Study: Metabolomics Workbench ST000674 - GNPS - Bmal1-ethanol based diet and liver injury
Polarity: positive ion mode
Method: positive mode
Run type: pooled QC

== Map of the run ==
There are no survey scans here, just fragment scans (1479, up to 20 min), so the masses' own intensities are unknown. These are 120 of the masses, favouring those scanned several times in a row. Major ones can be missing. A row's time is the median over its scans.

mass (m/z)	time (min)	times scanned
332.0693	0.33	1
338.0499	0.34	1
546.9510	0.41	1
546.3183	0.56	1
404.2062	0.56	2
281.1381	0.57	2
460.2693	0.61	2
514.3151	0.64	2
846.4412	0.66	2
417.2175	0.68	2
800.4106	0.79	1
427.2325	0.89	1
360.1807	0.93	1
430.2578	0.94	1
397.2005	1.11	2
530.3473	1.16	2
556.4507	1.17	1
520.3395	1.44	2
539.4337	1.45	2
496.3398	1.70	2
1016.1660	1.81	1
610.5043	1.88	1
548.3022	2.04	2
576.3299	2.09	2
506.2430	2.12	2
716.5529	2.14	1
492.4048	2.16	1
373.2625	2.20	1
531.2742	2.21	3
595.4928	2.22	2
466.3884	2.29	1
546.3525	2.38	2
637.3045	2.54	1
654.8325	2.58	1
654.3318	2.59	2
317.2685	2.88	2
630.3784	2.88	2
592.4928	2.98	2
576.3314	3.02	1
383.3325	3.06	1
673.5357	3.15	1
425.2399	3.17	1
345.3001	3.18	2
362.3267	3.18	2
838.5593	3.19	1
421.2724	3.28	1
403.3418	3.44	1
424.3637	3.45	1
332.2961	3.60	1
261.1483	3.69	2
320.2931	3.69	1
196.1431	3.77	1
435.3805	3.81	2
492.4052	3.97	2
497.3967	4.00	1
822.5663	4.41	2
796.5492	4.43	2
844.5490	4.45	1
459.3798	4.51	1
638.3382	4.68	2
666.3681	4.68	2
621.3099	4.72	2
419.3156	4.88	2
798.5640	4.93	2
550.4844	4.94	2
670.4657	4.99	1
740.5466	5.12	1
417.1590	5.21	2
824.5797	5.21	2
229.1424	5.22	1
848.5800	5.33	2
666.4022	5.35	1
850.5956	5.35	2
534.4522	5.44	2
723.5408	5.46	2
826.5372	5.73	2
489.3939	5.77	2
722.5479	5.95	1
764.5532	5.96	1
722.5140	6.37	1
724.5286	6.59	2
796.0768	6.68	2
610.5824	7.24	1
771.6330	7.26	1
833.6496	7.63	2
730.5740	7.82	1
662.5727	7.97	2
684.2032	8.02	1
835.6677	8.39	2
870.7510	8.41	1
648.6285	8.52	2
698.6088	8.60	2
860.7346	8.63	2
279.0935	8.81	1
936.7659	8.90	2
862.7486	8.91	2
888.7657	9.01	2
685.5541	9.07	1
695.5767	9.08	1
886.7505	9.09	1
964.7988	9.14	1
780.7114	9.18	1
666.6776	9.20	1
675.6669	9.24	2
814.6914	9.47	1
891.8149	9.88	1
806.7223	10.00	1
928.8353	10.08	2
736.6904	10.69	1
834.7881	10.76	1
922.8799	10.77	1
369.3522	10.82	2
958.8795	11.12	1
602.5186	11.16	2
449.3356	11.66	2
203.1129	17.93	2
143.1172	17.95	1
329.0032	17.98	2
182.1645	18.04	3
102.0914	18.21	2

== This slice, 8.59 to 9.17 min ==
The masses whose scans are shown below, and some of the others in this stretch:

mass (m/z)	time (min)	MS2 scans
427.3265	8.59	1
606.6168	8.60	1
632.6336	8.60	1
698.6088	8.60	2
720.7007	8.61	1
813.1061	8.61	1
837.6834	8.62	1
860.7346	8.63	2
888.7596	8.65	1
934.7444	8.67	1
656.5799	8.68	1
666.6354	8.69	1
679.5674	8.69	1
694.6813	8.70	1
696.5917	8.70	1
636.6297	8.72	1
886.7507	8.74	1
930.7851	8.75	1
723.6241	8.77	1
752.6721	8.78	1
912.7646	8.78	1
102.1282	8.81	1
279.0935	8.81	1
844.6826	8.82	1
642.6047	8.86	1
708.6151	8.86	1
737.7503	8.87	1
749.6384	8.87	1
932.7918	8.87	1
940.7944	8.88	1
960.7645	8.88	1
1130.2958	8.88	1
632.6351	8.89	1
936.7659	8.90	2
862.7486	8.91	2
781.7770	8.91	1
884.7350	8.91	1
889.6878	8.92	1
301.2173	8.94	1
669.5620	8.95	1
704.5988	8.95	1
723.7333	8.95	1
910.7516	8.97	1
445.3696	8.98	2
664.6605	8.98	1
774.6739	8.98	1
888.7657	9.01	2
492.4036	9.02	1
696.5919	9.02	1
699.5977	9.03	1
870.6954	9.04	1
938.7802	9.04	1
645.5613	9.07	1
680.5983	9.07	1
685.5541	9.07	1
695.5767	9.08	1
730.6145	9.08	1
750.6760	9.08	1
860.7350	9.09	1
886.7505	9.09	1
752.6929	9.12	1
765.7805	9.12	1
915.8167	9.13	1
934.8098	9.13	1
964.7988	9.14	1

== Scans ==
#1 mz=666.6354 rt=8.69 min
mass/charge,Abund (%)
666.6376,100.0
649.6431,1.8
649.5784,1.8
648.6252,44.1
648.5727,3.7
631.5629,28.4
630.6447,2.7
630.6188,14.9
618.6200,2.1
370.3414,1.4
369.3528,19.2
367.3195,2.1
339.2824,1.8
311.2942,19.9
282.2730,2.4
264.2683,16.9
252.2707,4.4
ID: Ion formula probably C42H84NO4+.

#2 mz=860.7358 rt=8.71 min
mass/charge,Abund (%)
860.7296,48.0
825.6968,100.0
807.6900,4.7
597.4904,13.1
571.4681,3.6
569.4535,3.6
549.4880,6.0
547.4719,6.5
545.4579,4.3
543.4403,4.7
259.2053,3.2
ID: Likely formula C53H94O7 ([M+NH4]+, ion C53H98NO7+). Confidence 0.95.
Peak formulas, by exact mass:
  m/z 543.4403 C35H59O4+
  m/z 545.4579 C35H61O4+
  m/z 547.4719 C35H63O4+
  m/z 549.4880 C35H65O4+
  m/z 807.6900 C53H91O5+ (2 H2O + NH3 lost)
  m/z 825.6968 C53H93O6+ (H2O + NH3 lost)
  m/z 860.7296 C53H98NO7+ (precursor)

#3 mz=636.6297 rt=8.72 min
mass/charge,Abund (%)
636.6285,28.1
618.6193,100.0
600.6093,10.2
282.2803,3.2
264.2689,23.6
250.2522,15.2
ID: A weak lead: Cer 41:1;O2, C41H81NO3, [M+H]+. Confidence 0.55.
Peak formulas, by exact mass:
  m/z 250.2522 C17H32N+
  m/z 264.2689 C18H34N+
  m/z 600.6093 C41H78NO+ (2 H2O lost)
  m/z 618.6193 C41H80NO2+ (H2O lost)
  m/z 636.6285 C41H82NO3+ (precursor)

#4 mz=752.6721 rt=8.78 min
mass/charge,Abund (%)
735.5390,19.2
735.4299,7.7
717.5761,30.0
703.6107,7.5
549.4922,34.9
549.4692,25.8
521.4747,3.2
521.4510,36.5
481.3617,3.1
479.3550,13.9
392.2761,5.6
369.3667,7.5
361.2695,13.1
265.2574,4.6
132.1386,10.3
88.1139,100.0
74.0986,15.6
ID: Ion formula probably C46H90NO6+. A better scan would help confirm this.

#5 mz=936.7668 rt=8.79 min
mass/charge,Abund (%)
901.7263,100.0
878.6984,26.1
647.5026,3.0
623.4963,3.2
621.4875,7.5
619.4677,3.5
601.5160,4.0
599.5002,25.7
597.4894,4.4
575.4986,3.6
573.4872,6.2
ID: Ion formula probably C59H102NO7+.
Peak formulas, by exact mass:
  m/z 573.4872 C37H65O4+
  m/z 597.4894 C39H65O4+
  m/z 621.4875 C41H65O4+
  m/z 878.6984 C56H94O7+•
  m/z 901.7263 C59H97O6+ (H2O + NH3 lost)

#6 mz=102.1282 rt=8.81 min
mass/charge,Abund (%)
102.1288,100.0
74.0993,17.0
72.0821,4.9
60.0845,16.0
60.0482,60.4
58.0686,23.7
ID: Ion formula probably C6H16N+. Some main peaks are unassigned, so the spectrum may be mixed.

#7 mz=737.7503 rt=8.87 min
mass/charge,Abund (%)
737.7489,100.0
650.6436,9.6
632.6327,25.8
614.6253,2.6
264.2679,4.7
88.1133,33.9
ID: Ranked ion formulas (unconfirmed): C47H97N2O3+, score 0.39. Small ions: 88.1133 C5H14N+.

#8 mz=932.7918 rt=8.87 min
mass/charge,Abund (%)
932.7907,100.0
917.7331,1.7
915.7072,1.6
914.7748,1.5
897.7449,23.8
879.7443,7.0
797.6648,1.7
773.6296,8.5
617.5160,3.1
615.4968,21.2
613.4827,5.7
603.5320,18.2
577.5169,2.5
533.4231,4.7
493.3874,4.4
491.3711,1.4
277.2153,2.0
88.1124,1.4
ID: Ion formula C57H106NO8+; adduct and structure open. Confidence 1.00. Class: Glycerolipids.
Peak formulas, by exact mass:
  m/z 277.2153 C18H29O2+
  m/z 533.4231 C33H57O5+
  m/z 577.5169 C37H69O4+
  m/z 603.5320 C39H71O4+
  m/z 615.4968 C39H67O5+
  m/z 617.5160 C39H69O5+
  m/z 773.6296 C48H85O7+ (C9H21NO lost)
  m/z 879.7443 C57H99O6+ (2 H2O + NH3 lost)
  m/z 932.7907 C57H106NO8+ (precursor)

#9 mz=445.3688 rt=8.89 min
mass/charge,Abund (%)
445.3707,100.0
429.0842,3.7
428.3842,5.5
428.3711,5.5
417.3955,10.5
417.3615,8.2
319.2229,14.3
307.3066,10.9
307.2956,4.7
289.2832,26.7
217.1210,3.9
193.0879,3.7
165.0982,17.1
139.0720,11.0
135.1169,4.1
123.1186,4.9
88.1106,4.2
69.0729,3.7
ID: Ion formula probably C29H49O3+. The call may need more than this one scan.

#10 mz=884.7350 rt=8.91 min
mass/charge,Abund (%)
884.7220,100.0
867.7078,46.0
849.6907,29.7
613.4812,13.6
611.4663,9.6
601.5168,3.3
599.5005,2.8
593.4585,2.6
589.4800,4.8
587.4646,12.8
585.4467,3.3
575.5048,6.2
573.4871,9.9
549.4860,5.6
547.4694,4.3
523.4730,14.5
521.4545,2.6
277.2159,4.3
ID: Likely formula C55H94O7 ([M+NH4]+, ion C55H98NO7+). Confidence 0.95.
Peak formulas, by exact mass:
  m/z 277.2159 C18H29O2+
  m/z 521.4545 C33H61O4+
  m/z 523.4730 C33H63O4+
  m/z 547.4694 C35H63O4+
  m/z 549.4860 C35H65O4+
  m/z 573.4871 C37H65O4+
  m/z 575.5048 C37H67O4+
  m/z 587.4646 C37H63O5+
  m/z 589.4800 C37H65O5+
  m/z 599.5005 C39H67O4+
  m/z 601.5168 C39H69O4+
  m/z 611.4663 C39H63O5+
  m/z 613.4812 C39H65O5+
  m/z 867.7078 C55H95O7+ (NH3 lost)

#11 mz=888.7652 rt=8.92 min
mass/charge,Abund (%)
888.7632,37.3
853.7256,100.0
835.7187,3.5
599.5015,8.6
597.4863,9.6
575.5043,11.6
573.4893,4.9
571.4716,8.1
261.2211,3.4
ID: Likely formula C55H98O7 ([M+NH4]+, ion C55H102NO7+). Confidence 0.99.
Peak formulas, by exact mass:
  m/z 571.4716 C37H63O4+
  m/z 573.4893 C37H65O4+
  m/z 575.5043 C37H67O4+
  m/z 599.5015 C39H67O4+
  m/z 853.7256 C55H97O6+ (H2O + NH3 lost)
  m/z 888.7632 C55H102NO7+ (precursor)

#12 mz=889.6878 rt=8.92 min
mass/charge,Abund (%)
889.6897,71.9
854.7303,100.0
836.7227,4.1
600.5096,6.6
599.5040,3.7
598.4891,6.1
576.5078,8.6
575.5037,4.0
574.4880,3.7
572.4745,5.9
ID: Appears at about the same time as scan 10, and the two masses fit one molecule, C55H94O7, as [M+NH4]+ there and [M+Na]+ here. That would make the ion C55H94NaO7+.

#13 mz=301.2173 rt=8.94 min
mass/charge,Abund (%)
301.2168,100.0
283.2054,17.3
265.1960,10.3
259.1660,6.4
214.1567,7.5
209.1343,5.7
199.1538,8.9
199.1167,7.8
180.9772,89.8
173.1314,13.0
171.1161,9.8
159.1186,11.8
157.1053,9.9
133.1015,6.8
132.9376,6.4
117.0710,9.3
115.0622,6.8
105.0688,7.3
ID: Ion formula C20H29O2+; adduct and structure open.

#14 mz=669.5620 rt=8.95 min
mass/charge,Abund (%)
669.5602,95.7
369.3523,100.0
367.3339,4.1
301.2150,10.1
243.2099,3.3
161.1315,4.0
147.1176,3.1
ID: Tentatively CC(C=CC1=C(C)CCCC1(C)C)=CC=CC(C)=CC(=O)OC1CCC2(C)C(=CCC3C2CCC2(C)C(C(C)CCCC(C)C)CCC32)C1 or a related isomer (C47H72O2, [M+H]+). Confidence 0.51.
Peak formulas, by exact mass:
  m/z 301.2150 C20H29O2+
  m/z 369.3523 C27H45+
  m/z 669.5602 C47H73O2+ (precursor)
Chance of each structure for C47H72O2 [M+H]+:
  CC(C=CC1=C(C)CCCC1(C)C)=CC=CC(C)=CC(=O)OC1CCC2(C)C(=CCC3C2CCC2(C)C(C(C)CCCC(C)C)CCC32)C1 0.26
  CC(C=CC1=C(C)CCCC1(C)C)=CC=CC(C)=CC(=O)OC1CCC2(C)C(=CCC3C4CC(C(C)CCCC(C)C)CC4(C)CCC32)C1 0.11
  not listed 0.63

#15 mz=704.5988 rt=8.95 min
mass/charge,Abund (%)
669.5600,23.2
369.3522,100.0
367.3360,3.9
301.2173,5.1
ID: [M+NH4]+ of CE 20:5;O, C47H74O3. Confidence 0.94.
Peak formulas, by exact mass:
  m/z 301.2173 C20H29O2+
  m/z 369.3522 C27H45+
  m/z 669.5600 C47H73O2+ (H2O + NH3 lost)

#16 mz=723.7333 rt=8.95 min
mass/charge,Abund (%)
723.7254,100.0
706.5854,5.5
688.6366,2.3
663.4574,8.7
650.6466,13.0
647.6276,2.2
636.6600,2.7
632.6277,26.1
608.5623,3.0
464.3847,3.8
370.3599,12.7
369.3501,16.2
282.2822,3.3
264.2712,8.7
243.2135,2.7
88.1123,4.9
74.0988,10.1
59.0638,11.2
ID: Ranked ion formulas (unconfirmed): C46H95N2O3+, score 0.19. Small ions: 88.1123 C5H14N+.

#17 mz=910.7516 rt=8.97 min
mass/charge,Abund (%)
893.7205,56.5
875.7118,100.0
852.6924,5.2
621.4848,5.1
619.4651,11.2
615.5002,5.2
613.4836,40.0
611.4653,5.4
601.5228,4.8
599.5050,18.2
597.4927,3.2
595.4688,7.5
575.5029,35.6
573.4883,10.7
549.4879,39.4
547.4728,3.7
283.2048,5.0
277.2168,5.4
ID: Likely formula C57H96O7 ([M+NH4]+, ion C57H100NO7+). Confidence 0.94. Class: Glycerolipids.
Peak formulas, by exact mass:
  m/z 277.2168 C18H29O2+
  m/z 283.2048 C20H27O+
  m/z 549.4879 C35H65O4+
  m/z 573.4883 C37H65O4+
  m/z 575.5029 C37H67O4+
  m/z 599.5050 C39H67O4+
  m/z 601.5228 C39H69O4+
  m/z 611.4653 C39H63O5+
  m/z 613.4836 C39H65O5+
  m/z 615.5002 C39H67O5+
  m/z 621.4848 C41H65O4+
  m/z 875.7118 C57H95O6+ (H2O + NH3 lost)
  m/z 893.7205 C57H97O7+ (NH3 lost)

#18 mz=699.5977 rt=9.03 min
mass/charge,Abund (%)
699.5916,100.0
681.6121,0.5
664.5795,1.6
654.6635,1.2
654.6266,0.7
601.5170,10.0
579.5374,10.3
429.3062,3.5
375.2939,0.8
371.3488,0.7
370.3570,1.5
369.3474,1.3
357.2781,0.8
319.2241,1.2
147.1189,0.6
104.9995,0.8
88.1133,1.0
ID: Reads as inorganic or metal-containing ion. Confidence 0.80.

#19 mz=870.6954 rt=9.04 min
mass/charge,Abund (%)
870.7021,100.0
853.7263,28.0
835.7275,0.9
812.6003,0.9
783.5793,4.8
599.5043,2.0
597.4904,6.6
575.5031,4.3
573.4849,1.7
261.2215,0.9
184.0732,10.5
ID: Ion formula C50H97NO8P+; adduct and structure open.

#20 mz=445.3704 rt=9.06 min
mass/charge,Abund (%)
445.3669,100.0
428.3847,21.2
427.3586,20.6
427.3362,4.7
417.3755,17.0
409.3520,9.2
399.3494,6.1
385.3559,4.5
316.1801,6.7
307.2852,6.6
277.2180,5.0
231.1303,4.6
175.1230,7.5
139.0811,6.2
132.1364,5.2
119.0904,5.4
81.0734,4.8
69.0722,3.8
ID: Ion formula probably C29H49O3+. The call may need more than this one scan.

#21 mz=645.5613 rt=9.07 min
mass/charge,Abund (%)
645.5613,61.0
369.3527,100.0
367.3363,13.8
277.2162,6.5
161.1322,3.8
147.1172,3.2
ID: A weak lead: CE 18:4, C45H72O2, [M+H]+. Confidence 0.60.
Peak formulas, by exact mass:
  m/z 277.2162 C18H29O2+
  m/z 367.3363 C27H43+
  m/z 369.3527 C27H45+
  m/z 645.5613 C45H73O2+ (precursor)

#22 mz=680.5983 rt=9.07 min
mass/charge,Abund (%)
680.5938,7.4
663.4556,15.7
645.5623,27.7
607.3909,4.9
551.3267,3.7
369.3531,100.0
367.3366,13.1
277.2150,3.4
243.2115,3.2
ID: Likely formula C45H74O3 ([M+NH4]+, ion C45H78NO3+). Confidence 0.99.
Peak formulas, by exact mass:
  m/z 367.3366 C27H43+
  m/z 369.3531 C27H45+
  m/z 645.5623 C45H73O2+ (H2O + NH3 lost)
  m/z 680.5938 C45H78NO3+ (precursor)

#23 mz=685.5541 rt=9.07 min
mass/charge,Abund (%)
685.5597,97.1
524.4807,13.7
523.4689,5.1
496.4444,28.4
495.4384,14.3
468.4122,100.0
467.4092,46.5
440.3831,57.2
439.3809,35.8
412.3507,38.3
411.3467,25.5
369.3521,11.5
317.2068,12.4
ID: Elutes with scan 22, and the two masses fit one molecule, C45H74O3, as [M+NH4]+ there and [M+Na]+ here. So this ion is probably C45H74NaO3+.

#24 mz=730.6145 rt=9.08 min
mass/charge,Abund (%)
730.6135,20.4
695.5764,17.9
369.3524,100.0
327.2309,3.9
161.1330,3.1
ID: Probably CE 22:6;O, C49H76O3, as [M+NH4]+. Confidence 0.85.
Peak formulas, by exact mass:
  m/z 369.3524 C27H45+
  m/z 695.5764 C49H75O2+ (H2O + NH3 lost)
  m/z 730.6135 C49H80NO3+ (precursor)

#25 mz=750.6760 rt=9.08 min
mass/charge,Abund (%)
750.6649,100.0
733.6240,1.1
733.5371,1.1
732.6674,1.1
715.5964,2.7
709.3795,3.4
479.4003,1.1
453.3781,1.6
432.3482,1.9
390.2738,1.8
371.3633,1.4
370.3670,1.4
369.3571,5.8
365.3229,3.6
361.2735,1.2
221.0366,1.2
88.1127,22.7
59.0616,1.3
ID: Small ions: 88.1127 C5H14N+, 59.0616 C2H7N2+.

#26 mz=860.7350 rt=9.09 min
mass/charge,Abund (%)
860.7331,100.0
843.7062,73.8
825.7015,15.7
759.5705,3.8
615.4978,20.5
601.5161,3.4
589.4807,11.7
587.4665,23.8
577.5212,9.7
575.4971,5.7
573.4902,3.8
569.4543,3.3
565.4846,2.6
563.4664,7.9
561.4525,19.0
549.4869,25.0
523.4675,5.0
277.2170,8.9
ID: Ion formula probably C53H98NO7+.
Peak formulas, by exact mass:
  m/z 277.2170 C18H29O2+
  m/z 549.4869 C35H65O4+
  m/z 561.4525 C35H61O5+
  m/z 563.4664 C35H63O5+
  m/z 573.4902 C37H65O4+
  m/z 577.5212 C37H69O4+
  m/z 587.4665 C37H63O5+
  m/z 589.4807 C37H65O5+
  m/z 601.5161 C39H69O4+
  m/z 615.4978 C39H67O5+
  m/z 825.7015 C53H93O6+ (H2O + NH3 lost)
  m/z 843.7062 C53H95O7+ (NH3 lost)
  m/z 860.7331 C53H98NO7+ (precursor)

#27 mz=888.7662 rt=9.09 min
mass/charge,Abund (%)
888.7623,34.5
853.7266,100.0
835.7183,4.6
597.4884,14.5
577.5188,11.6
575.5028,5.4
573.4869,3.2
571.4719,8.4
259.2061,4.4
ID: Likely formula C55H98O7 ([M+NH4]+, ion C55H102NO7+). Confidence 0.97.
Peak formulas, by exact mass:
  m/z 259.2061 C18H27O+
  m/z 571.4719 C37H63O4+
  m/z 575.5028 C37H67O4+
  m/z 577.5188 C37H69O4+
  m/z 835.7183 C55H95O5+ (2 H2O + NH3 lost)
  m/z 853.7266 C55H97O6+ (H2O + NH3 lost)
  m/z 888.7623 C55H102NO7+ (precursor)

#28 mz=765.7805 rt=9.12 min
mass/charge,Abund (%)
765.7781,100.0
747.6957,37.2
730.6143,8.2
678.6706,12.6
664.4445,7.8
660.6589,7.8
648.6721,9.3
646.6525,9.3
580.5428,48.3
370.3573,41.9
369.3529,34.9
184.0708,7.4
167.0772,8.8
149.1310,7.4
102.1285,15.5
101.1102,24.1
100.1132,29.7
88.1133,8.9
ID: Small ions: 102.1285 C6H16N+, 100.1132 C6H14N+, 88.1133 C5H14N+.

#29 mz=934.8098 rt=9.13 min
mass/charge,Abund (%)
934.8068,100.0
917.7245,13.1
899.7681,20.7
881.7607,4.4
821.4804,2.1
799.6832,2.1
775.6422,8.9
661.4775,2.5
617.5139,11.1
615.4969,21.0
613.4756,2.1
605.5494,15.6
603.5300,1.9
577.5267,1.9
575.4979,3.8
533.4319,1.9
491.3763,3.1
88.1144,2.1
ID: Ion formula probably C57H108NO8+. Confidence 0.89.
Peak formulas, by exact mass:
  m/z 491.3763 C30H51O5+
  m/z 605.5494 C39H73O4+
  m/z 617.5139 C39H69O5+
  m/z 775.6422 C48H87O7+ (C9H21NO lost)
  m/z 881.7607 C57H101O6+ (2 H2O + NH3 lost)
  m/z 899.7681 C57H103O7+ (H2O + NH3 lost)
  m/z 934.8068 C57H108NO8+ (precursor)

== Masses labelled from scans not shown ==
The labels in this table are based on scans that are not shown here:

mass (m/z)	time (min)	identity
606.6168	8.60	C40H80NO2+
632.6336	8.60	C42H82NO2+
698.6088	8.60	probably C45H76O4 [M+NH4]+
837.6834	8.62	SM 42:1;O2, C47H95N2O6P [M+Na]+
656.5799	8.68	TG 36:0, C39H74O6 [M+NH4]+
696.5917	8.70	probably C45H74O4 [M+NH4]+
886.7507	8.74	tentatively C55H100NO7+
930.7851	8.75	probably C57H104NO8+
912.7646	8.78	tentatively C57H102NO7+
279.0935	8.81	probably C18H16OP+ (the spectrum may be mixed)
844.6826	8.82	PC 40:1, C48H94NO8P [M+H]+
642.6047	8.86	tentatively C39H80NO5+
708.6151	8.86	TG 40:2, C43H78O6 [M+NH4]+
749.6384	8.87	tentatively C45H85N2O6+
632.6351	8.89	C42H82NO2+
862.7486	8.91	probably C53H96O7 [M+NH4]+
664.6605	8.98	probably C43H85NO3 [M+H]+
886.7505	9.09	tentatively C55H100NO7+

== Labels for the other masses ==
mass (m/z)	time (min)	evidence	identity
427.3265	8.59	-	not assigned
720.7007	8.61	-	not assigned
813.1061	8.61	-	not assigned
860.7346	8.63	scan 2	probably C53H94O7 [M+NH4]+
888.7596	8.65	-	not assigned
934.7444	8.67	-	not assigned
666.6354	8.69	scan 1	tentatively C42H84NO4+
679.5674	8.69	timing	probably [M+H]+ of the molecule that gives 696.5917 (C45H74O4)
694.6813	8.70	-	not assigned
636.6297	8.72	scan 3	tentatively Cer 41:1;O2, C41H81NO3 [M+H]+
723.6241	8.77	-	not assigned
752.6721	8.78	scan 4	tentatively C46H90NO6+
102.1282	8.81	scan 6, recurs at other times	tentatively C6H16N+ (the spectrum may be mixed) (perhaps background, or a peak's tail)
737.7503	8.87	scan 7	not assigned
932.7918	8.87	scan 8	C57H106NO8+
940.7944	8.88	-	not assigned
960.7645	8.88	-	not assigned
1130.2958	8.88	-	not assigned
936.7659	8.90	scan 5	tentatively C59H102NO7+
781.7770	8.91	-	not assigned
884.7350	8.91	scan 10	probably C55H94O7 [M+NH4]+
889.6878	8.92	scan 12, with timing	probably [M+Na]+ of the molecule that gives 884.7350 (C55H94O7)
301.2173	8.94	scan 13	probably C20H29O2+
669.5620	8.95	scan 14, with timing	tentatively CC(C=CC1=C(C)CCCC1(C)C)=CC=CC(C)=CC(=O)OC1CCC2(C)C(=CCC3C2CCC2(C)C(C(C)CCCC(C)C)CCC32)C1 or an isomer, C47H72O2 [M+H]+, though it may just be [M+H-H2O]+ of the molecule that gives 704.5988 (CE 20:5;O)
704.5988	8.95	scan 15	CE 20:5;O, C47H74O3 [M+NH4]+
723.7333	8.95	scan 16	not assigned
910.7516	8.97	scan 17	probably C57H96O7 [M+NH4]+
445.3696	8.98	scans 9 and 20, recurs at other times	tentatively C29H49O3+ (perhaps background, or a peak's tail)
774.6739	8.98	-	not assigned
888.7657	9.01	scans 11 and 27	probably C55H98O7 [M+NH4]+
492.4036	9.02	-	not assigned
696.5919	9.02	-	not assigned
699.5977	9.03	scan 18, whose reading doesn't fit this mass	not assigned
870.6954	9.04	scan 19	probably C50H97NO8P+
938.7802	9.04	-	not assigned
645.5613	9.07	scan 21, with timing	tentatively CE 18:4, C45H72O2 [M+H]+, though it may just be [M+H-H2O]+ of the molecule that gives 680.5983 (C45H74O3)
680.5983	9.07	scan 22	probably C45H74O3 [M+NH4]+
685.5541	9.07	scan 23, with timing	probably [M+Na]+ of the molecule that gives 680.5983 (C45H74O3)
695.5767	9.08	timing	probably [M+H-H2O]+ of the molecule that gives 730.6145 (likely CE 22:6;O)
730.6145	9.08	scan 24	likely CE 22:6;O, C49H76O3 [M+NH4]+
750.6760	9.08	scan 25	not assigned
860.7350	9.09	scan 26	tentatively C53H98NO7+
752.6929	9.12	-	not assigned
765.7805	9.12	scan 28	not assigned
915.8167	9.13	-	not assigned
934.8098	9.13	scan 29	tentatively C57H108NO8+
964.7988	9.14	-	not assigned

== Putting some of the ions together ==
- At 8.70 min, 2 masses probably come from one molecule, C45H74O4: 696.5917 [M+NH4]+ and 679.5674 [M+H]+.
- At 8.91 min, 2 masses probably come from one molecule, C55H94O7: 884.7350 [M+NH4]+ and 889.6878 [M+Na]+.
- At 9.07 min, 2 masses probably come from one molecule, C45H74O3: 680.5983 [M+NH4]+ and 685.5541 [M+Na]+.
- At 9.08 min, 2 masses probably come from one molecule, likely CE 22:6;O (C49H76O3): 730.6145 [M+NH4]+ and 695.5767 [M+H-H2O]+.